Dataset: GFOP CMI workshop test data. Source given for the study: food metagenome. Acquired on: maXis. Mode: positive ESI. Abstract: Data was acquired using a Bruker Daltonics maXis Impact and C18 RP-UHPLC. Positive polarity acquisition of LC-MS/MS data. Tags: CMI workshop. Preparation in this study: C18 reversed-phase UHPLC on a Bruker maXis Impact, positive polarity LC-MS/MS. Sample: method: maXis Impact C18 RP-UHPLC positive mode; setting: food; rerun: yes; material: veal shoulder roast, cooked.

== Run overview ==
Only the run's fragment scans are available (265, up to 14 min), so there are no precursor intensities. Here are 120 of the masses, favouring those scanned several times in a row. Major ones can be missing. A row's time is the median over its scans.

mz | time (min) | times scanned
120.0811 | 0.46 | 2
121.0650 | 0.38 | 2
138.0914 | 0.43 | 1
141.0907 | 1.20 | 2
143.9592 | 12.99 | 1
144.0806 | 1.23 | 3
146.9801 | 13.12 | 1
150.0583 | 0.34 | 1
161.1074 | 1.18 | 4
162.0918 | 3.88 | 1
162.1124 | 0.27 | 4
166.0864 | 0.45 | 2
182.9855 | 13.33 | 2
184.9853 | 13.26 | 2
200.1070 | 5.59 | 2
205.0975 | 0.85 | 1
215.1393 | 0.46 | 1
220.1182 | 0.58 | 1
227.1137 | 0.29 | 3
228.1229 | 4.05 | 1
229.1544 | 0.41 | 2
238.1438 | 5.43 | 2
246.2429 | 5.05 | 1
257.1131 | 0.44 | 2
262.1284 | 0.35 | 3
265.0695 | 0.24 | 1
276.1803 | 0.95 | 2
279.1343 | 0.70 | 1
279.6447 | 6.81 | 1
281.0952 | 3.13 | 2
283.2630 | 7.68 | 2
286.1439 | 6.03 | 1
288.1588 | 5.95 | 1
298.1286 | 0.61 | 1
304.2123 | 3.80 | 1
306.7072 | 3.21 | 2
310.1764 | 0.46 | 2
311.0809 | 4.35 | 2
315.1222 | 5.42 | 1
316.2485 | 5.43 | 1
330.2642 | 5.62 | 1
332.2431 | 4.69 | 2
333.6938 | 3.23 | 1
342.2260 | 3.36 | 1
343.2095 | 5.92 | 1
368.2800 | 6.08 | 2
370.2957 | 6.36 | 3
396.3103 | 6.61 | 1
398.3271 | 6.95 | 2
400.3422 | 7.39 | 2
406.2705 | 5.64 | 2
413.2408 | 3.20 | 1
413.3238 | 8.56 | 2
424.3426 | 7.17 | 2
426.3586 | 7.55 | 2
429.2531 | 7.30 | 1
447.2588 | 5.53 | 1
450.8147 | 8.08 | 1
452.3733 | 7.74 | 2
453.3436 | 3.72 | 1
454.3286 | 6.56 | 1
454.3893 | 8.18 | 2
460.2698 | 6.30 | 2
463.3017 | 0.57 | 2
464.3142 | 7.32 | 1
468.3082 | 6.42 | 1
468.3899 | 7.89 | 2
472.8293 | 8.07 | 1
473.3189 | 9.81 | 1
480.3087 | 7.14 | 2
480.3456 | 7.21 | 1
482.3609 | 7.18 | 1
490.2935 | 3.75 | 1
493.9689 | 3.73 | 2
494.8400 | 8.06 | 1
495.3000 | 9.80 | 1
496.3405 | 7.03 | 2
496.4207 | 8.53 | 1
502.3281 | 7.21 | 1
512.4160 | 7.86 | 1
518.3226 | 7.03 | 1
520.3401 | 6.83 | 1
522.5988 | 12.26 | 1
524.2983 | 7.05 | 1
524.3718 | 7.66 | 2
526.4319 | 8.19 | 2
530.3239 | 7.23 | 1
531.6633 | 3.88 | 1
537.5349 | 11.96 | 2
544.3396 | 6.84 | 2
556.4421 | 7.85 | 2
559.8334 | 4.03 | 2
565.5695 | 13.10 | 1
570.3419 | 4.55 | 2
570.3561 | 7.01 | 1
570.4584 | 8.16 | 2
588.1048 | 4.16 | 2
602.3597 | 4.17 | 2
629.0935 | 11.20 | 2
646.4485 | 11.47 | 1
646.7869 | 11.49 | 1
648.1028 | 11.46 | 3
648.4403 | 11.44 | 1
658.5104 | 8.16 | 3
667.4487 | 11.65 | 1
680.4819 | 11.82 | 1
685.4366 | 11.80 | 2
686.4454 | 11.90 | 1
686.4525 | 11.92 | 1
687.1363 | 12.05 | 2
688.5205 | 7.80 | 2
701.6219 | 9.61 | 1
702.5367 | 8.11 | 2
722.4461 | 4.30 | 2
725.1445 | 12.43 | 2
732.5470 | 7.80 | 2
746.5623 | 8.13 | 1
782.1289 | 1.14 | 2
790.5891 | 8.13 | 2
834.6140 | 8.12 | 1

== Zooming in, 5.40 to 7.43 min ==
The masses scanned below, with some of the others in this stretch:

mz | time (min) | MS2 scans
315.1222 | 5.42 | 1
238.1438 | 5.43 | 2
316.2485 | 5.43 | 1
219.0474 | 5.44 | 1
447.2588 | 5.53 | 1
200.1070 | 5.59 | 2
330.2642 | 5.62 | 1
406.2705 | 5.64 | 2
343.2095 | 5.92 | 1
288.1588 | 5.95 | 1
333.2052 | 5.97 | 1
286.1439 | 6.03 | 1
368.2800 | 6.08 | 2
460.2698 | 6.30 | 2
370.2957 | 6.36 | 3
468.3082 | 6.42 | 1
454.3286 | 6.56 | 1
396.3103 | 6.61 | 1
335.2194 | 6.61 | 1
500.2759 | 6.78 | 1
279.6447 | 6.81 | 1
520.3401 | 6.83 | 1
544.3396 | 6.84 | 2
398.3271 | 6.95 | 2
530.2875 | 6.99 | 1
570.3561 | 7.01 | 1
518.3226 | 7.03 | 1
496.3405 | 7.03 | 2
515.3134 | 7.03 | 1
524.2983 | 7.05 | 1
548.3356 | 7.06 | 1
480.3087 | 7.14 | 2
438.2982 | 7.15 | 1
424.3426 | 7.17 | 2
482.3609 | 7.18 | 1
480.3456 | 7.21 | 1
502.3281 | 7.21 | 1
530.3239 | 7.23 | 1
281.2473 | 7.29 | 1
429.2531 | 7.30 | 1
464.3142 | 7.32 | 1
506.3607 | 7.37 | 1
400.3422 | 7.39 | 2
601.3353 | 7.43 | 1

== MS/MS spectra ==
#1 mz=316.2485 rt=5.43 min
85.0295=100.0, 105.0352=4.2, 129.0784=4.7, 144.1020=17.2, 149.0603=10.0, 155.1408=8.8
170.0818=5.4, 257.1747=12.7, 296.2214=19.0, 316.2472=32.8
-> CAR 10:0, C17H33NO4, [M+H]+; acylcarnitine by its class-specific fragments.
Peaks:
316.2472 = C17H34NO4+ precursor
257.1747 = C14H25O4+ loss of C3H9N
170.0818 = C8H12NO3+
149.0603 = C9H9O2+
144.1020 = C7H14NO2+
85.0295 = C4H5O2+

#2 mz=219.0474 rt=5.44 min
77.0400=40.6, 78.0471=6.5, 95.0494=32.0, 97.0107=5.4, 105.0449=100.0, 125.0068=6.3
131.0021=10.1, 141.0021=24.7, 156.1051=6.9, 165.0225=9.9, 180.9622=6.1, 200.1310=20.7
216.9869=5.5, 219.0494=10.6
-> Tentative composition C12H11O2S+. This spectrum alone may not be enough to confirm it. Much of the strong signal is not assigned to this ion.

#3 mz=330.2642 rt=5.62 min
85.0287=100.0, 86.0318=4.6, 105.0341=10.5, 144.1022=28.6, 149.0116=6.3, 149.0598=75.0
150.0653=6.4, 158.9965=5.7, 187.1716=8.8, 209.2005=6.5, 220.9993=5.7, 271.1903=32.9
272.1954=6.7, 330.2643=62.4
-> Fragments are those of a acylcarnitine. Mass fits CAR 11:0, C18H35NO4, as [M+H]+.
Peaks:
330.2643 = C18H36NO4+ precursor
271.1903 = C15H27O4+ loss of C3H9N
149.0598 = C9H9O2+
144.1022 = C7H14NO2+
105.0341 = C7H5O+
85.0287 = C4H5O2+

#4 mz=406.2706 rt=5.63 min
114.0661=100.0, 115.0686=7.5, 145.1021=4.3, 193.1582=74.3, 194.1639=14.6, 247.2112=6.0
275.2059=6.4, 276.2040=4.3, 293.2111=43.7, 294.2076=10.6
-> Ranked ion formulas (unconfirmed): C22H36N3O4+ 0.60. Top candidate: [M+H]+ of C22H35N3O4. Assuming C22H36N3O4+: fragment formulas: 294.2076 C17H28NO3+, 293.2111 C18H29O3+, 145.1021 C11H13+, 114.0661 C4H8N3O+.

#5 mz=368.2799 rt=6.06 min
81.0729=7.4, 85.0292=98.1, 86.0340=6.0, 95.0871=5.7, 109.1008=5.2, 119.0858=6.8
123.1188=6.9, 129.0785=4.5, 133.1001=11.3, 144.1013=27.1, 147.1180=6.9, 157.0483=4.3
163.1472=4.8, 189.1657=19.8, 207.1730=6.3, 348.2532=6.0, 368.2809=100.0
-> Level 3: CAR 14:2 | C21H37NO4 | [M+H]+.
Peaks:
368.2809 = C21H38NO4+ precursor
147.1180 = C11H15+
119.0858 = C9H11+
109.1008 = C8H13+
85.0292 = C4H5O2+

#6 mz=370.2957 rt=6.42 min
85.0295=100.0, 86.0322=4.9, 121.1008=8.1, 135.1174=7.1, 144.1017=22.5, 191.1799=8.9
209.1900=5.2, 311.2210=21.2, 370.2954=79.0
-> acylcarnitine; CAR 14:1; C21H39NO4; [M+H]+.
Peaks:
370.2954 = C21H40NO4+ precursor
311.2210 = C18H31O4+ loss of C3H9N
209.1900 = C14H25O+
191.1799 = C14H23+
144.1017 = C7H14NO2+
135.1174 = C10H15+
121.1008 = C9H13+
85.0295 = C4H5O2+

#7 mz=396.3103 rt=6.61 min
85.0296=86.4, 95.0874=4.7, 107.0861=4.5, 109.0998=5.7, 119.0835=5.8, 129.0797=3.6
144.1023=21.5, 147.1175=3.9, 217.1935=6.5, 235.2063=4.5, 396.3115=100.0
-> acylcarnitine; CAR 16:2; C23H41NO4; [M+H]+.
Peaks:
396.3115 = C23H42NO4+ precursor
235.2063 = C16H27O+
147.1175 = C11H15+
144.1023 = C7H14NO2+
107.0861 = C8H11+
85.0296 = C4H5O2+

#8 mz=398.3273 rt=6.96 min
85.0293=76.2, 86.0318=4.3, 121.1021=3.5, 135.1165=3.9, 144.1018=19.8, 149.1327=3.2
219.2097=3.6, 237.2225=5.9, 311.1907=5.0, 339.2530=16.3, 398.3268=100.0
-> Level 3: CAR 16:1 | C23H43NO4 | [M+H]+.
Peaks:
398.3268 = C23H44NO4+ precursor
339.2530 = C20H35O4+ loss of C3H9N
237.2225 = C16H29O+
149.1327 = C11H17+
144.1018 = C7H14NO2+
135.1165 = C10H15+
121.1021 = C9H13+
85.0293 = C4H5O2+

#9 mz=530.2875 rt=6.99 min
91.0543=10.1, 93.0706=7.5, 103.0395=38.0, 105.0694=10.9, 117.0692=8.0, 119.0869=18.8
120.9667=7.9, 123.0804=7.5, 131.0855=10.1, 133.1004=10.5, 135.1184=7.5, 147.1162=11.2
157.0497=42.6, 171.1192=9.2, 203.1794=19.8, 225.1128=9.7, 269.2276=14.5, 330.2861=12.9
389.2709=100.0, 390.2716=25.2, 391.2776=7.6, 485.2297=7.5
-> Ion C26H45NO8P+, likely [M+H]+ of C26H44NO8P; structure open. Confidence 0.93.
Ranked candidates for C26H44NO8P [M+H]+:
CCCCCC=CCC=CCC=CCC=CCCCC(=O)OCC(COP(=O)(O)OCCN)OC=O (in silico) 0.07
CCCCCC=CCC=CCC=CCC=CCCCC(=O)OC(COC=O)COP(=O)(O)OCCN (in silico) 0.06
other 0.87
Peaks:
485.2297 = C24H38O8P+ loss of C2H7N
389.2709 = C24H37O4+
269.2276 = C20H29+
225.1128 = C12H17O4+
203.1794 = C15H23+
157.0497 = C7H9O4+
131.0855 = C10H11+
123.0804 = C8H11O+
105.0694 = C8H9+
103.0395 = C4H7O3+
93.0706 = C7H9+
91.0543 = C7H7+

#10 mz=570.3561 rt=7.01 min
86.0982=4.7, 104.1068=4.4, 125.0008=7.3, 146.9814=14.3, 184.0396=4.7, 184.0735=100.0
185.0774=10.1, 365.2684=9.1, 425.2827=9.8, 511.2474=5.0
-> Composition C30H53NO7P+; not identified further. Confidence 0.94. Class: Glycerophospholipids.
Peaks:
425.2827 = C24H42O4P+
365.2684 = C22H37O4+
184.0735 = C5H15NO4P+
184.0396 = C11H6NO2+
125.0008 = C2H6O4P+
104.1068 = C5H14NO+

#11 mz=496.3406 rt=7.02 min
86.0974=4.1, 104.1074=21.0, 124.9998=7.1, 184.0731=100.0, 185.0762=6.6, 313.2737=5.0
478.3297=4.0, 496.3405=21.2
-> lysophosphatidylcholine; LPC 16:0; C24H50NO7P; [M+H]+. Branching and the place of the chain on the backbone are not determined.
Peaks:
496.3405 = C24H51NO7P+ precursor
478.3297 = C24H49NO6P+ loss of H2O
313.2737 = C19H37O3+
184.0731 = C5H15NO4P+
124.9998 = C2H6O4P+
104.1074 = C5H14NO+
86.0974 = C5H12N+

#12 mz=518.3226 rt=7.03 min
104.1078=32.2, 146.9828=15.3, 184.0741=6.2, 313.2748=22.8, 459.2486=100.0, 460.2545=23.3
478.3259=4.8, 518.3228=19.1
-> Elutes with scan 11, and together they fit one molecule, C24H50NO7P, as [M+H]+ there and [M+Na]+ here. Level 3: C24H50NO7P | [M+Na]+ | LPC 16:0 or isomer.
Peaks:
518.3228 = C24H50NNaO7P+ precursor
459.2486 = C21H41NaO7P+ loss of C3H9N
313.2748 = C19H37O3+
146.9828 = C2H5NaO4P+
104.1078 = C5H14NO+

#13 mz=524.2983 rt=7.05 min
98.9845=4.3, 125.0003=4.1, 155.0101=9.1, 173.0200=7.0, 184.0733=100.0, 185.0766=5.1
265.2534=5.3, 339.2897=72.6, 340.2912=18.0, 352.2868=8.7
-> [M+H]+ of LPS 18:1, C24H46NO9P. Confidence 0.99.
Peaks:
352.2868 = C21H38NO3+
339.2897 = C21H39O3+
265.2534 = C18H33O+
184.0733 = C5H15NO4P+
155.0101 = C3H8O5P+
125.0003 = C2H6O4P+
98.9845 = H4O4P+

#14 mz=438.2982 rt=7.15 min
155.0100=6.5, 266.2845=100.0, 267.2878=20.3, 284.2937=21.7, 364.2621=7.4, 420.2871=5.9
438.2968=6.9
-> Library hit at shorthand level: LPE O-16:1 | C21H44NO6P | [M+H]+.
Peaks:
438.2968 = C21H45NO6P+ precursor
420.2871 = C21H43NO5P+ loss of H2O
364.2621 = C18H39NO4P+ loss of C3H6O2
266.2845 = C18H36N+
155.0100 = C3H8O5P+

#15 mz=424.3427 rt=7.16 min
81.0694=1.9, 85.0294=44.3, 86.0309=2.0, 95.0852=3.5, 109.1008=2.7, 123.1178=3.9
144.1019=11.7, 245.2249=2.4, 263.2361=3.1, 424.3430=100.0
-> Lipid: CAR 18:2 (C25H45NO4, [M+H]+).
Peaks:
424.3430 = C25H46NO4+ precursor
144.1019 = C7H14NO2+
123.1178 = C9H15+
109.1008 = C8H13+
95.0852 = C7H11+
85.0294 = C4H5O2+
81.0694 = C6H9+

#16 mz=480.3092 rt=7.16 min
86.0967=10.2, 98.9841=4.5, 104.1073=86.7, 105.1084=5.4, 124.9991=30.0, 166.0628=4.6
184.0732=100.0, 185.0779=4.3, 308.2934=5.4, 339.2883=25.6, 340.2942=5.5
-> Composition C23H47NO7P+; not identified further. Confidence 1.00.
Peaks:
184.0732 = C5H15NO4P+
166.0628 = C5H13NO3P+
104.1073 = C5H14NO+
98.9841 = H4O4P+
86.0967 = C5H12N+

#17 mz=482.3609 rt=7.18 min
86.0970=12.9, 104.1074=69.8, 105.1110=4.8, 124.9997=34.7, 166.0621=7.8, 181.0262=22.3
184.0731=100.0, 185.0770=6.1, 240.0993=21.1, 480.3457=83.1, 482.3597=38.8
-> C24H52NO6P, [M+H]+: LPC O-16:0 or an isomer (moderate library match).
Peaks:
482.3597 = C24H53NO6P+ precursor
240.0993 = C8H19NO5P+
184.0731 = C5H15NO4P+
181.0262 = C5H10O5P+
124.9997 = C2H6O4P+
104.1074 = C5H14NO+

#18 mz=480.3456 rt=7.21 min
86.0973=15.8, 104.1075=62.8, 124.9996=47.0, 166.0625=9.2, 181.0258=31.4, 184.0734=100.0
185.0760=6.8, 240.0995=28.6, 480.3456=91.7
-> Composition C24H51NO6P+; not identified further. Confidence 1.00.
Peaks:
480.3456 = C24H51NO6P+ precursor
240.0995 = C8H19NO5P+
184.0734 = C5H15NO4P+
181.0258 = C5H10O5P+
166.0625 = C5H13NO3P+
124.9996 = C2H6O4P+
104.1075 = C5H14NO+
86.0973 = C5H12N+

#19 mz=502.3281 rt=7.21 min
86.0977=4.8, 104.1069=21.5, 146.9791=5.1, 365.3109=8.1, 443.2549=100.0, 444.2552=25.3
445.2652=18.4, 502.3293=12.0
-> Ion C24H50NNaO6P+, likely [M+Na]+ of C24H50NO6P; structure open. Confidence 0.99. Class: Glycerophospholipids.
Peaks:
502.3293 = C24H50NNaO6P+ precursor
443.2549 = C21H41NaO6P+ loss of C3H9N
104.1069 = C5H14NO+

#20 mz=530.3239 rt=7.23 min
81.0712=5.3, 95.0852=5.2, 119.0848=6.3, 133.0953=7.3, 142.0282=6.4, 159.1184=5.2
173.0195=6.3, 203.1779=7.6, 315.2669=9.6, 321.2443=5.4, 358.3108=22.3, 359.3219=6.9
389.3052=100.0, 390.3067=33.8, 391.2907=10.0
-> Fragments are those of a lysophosphatidylethanolamine. Mass fits LPE 22:4, C27H48NO7P, as [M+H]+.
Peaks:
389.3052 = C25H41O3+
358.3108 = C24H40NO+
321.2443 = C20H33O3+
95.0852 = C7H11+

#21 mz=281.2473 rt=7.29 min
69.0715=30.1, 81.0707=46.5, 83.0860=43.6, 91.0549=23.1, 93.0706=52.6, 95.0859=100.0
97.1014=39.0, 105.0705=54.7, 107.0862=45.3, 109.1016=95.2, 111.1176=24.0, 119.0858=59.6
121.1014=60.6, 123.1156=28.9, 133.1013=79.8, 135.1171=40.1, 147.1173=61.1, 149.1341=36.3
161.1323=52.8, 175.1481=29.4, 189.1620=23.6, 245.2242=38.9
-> Composition C18H33O2+; not identified further. Confidence 1.00. Class: Fatty Acyls.
Peaks:
147.1173 = C11H15+
135.1171 = C10H15+
133.1013 = C10H13+
121.1014 = C9H13+
119.0858 = C9H11+
111.1176 = C8H15+
109.1016 = C8H13+
107.0862 = C8H11+
105.0705 = C8H9+
97.1014 = C7H13+
95.0859 = C7H11+
93.0706 = C7H9+
91.0549 = C7H7+
83.0860 = C6H11+
81.0707 = C6H9+

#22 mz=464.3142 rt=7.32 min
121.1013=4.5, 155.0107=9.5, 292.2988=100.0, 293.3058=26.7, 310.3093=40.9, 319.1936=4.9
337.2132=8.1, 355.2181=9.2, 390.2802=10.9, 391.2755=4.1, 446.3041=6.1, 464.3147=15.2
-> Composition C23H47NO6P+; not identified further. A better scan would help confirm this.

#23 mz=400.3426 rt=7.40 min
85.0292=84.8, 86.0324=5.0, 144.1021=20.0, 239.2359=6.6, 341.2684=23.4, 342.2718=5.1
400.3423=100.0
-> Composition C23H46NO4+; not identified further. Confidence 1.00. Class: Fatty Acyls.
Peaks:
400.3423 = C23H46NO4+ precursor
341.2684 = C20H37O4+ loss of C3H9N
144.1021 = C7H14NO2+
85.0292 = C4H5O2+

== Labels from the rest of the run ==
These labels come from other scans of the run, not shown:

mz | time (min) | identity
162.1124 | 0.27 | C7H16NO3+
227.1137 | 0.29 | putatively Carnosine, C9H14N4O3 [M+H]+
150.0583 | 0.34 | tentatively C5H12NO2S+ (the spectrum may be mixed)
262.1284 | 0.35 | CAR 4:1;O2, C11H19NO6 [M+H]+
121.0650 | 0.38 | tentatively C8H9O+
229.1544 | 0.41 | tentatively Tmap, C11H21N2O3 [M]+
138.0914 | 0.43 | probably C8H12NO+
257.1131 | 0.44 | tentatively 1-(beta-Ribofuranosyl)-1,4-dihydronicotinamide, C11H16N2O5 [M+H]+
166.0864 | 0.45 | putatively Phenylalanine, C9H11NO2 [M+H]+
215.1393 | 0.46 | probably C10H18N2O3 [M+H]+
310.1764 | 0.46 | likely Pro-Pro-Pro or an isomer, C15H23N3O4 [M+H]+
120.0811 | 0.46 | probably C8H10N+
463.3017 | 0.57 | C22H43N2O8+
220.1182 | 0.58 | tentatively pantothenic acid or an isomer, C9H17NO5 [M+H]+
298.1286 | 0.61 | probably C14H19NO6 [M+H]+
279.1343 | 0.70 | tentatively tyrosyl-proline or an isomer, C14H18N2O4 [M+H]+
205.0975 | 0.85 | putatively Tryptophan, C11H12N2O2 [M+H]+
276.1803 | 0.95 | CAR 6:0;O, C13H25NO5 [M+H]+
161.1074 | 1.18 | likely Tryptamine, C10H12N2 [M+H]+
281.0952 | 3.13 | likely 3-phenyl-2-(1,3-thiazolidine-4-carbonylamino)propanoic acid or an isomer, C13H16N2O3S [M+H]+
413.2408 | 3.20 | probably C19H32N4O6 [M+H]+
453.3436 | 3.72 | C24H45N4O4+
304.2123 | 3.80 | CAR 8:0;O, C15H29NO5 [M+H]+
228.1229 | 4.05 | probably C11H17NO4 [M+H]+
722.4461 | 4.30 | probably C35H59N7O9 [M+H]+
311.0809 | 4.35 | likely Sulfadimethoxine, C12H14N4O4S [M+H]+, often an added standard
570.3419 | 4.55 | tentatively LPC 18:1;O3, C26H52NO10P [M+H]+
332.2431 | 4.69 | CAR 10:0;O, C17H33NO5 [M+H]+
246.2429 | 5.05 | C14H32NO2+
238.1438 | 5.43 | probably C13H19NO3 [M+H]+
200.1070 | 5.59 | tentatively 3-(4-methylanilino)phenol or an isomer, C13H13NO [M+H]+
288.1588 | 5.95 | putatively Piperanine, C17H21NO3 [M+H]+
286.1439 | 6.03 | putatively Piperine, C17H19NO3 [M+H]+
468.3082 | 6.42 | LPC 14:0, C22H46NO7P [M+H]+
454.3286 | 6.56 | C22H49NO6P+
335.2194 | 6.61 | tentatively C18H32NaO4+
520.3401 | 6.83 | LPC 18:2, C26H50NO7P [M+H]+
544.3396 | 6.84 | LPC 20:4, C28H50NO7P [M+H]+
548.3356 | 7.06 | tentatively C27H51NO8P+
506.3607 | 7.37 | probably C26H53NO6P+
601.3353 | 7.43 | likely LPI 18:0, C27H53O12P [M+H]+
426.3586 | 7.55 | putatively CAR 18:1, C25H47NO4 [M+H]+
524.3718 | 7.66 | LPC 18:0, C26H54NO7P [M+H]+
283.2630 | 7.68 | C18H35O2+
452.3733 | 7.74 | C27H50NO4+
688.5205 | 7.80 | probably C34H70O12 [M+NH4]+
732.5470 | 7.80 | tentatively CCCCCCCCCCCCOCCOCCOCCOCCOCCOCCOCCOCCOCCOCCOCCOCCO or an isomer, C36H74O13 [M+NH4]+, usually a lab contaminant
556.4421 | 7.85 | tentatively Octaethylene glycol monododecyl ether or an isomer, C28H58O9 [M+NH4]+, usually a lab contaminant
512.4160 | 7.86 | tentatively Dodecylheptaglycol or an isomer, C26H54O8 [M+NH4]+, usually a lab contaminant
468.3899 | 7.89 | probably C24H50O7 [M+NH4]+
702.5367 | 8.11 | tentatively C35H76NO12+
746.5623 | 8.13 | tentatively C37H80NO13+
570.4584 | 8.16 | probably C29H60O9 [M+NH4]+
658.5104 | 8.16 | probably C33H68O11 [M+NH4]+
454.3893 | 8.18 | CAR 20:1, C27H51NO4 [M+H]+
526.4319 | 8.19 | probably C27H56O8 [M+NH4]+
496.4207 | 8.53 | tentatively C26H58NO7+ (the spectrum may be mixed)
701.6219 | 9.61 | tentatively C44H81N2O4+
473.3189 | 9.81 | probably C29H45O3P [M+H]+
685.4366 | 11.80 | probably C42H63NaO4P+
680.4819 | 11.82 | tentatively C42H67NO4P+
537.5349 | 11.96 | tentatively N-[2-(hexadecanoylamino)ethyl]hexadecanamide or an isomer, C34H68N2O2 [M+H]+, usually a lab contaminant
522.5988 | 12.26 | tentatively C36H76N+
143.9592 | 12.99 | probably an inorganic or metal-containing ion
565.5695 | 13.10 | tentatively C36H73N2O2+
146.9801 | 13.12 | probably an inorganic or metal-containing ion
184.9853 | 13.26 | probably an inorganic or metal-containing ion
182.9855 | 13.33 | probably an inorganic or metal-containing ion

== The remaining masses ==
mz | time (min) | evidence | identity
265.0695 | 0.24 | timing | probably [M+K]+ of the molecule that gives 227.1137 (putatively Carnosine)
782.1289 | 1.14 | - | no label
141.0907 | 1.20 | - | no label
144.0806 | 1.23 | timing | probably [M+H-NH3]+ of the molecule that gives 161.1074 (likely Tryptamine)
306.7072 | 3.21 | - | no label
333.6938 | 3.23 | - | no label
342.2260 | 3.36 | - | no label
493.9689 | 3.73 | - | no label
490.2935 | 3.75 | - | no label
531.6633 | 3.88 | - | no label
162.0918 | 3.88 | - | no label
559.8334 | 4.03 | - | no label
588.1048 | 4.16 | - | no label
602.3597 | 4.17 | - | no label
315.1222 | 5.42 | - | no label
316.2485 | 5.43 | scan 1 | CAR 10:0, C17H33NO4 [M+H]+
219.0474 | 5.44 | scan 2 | tentatively C12H11O2S+ (the spectrum may be mixed)
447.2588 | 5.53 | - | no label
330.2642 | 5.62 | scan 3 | CAR 11:0, C18H35NO4 [M+H]+
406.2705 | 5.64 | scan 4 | no label
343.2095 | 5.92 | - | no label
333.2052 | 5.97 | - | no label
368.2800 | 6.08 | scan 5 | CAR 14:2, C21H37NO4 [M+H]+
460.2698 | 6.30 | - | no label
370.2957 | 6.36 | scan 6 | CAR 14:1, C21H39NO4 [M+H]+
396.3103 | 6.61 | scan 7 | CAR 16:2, C23H41NO4 [M+H]+
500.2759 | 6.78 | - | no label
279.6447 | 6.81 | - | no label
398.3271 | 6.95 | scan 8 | CAR 16:1, C23H43NO4 [M+H]+
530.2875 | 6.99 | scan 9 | probably C26H44NO8P [M+H]+
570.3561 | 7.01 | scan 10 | C30H53NO7P+
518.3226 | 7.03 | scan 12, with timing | probably [M+Na]+ of the molecule that gives 496.3405 (LPC 16:0)
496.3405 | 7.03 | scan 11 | LPC 16:0, C24H50NO7P [M+H]+
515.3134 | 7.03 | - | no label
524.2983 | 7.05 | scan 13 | LPS 18:1, C24H46NO9P [M+H]+
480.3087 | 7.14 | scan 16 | C23H47NO7P+
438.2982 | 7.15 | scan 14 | putatively LPE O-16:1, C21H44NO6P [M+H]+
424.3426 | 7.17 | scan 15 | CAR 18:2, C25H45NO4 [M+H]+
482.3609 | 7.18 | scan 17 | tentatively LPC O-16:0 or an isomer, C24H52NO6P [M+H]+
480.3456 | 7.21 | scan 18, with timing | probably [M+H]+ of the molecule that gives 502.3281 (C24H50NO6P)
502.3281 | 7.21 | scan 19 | probably C24H50NO6P [M+Na]+
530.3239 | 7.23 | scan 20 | LPE 22:4, C27H48NO7P [M+H]+
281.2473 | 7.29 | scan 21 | C18H33O2+
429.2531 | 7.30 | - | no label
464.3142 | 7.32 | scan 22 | probably C23H47NO6P+
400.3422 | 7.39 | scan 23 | C23H46NO4+
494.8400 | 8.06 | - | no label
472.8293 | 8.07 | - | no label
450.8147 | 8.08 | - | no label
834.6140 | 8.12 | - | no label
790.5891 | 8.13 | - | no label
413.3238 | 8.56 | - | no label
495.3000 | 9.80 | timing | probably [M+Na]+ of the molecule that gives 473.3189 (C29H45O3P)
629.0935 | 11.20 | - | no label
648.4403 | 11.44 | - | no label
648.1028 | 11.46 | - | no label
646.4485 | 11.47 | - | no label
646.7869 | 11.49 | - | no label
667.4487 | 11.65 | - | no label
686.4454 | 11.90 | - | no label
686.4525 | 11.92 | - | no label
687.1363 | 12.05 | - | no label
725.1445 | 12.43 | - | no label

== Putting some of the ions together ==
- At 0.29 min, 2 masses probably come from one molecule, putatively Carnosine (C9H14N4O3): 227.1137 [M+H]+ and 265.0695 [M+K]+.
- At 1.18 min, 2 masses probably come from one molecule, likely Tryptamine (C10H12N2): 161.1074 [M+H]+ and 144.0806 [M+H-NH3]+.
- At 7.03 min, 2 masses probably come from one molecule, LPC 16:0 (C24H50NO7P): 496.3405 [M+H]+ and 518.3226 [M+Na]+.
- At 7.21 min, 2 masses probably come from one molecule, C24H50NO6P: 502.3281 [M+Na]+ and 480.3456 [M+H]+.
- At 9.81 min, 2 masses probably come from one molecule, C29H45O3P: 473.3189 [M+H]+ and 495.3000 [M+Na]+.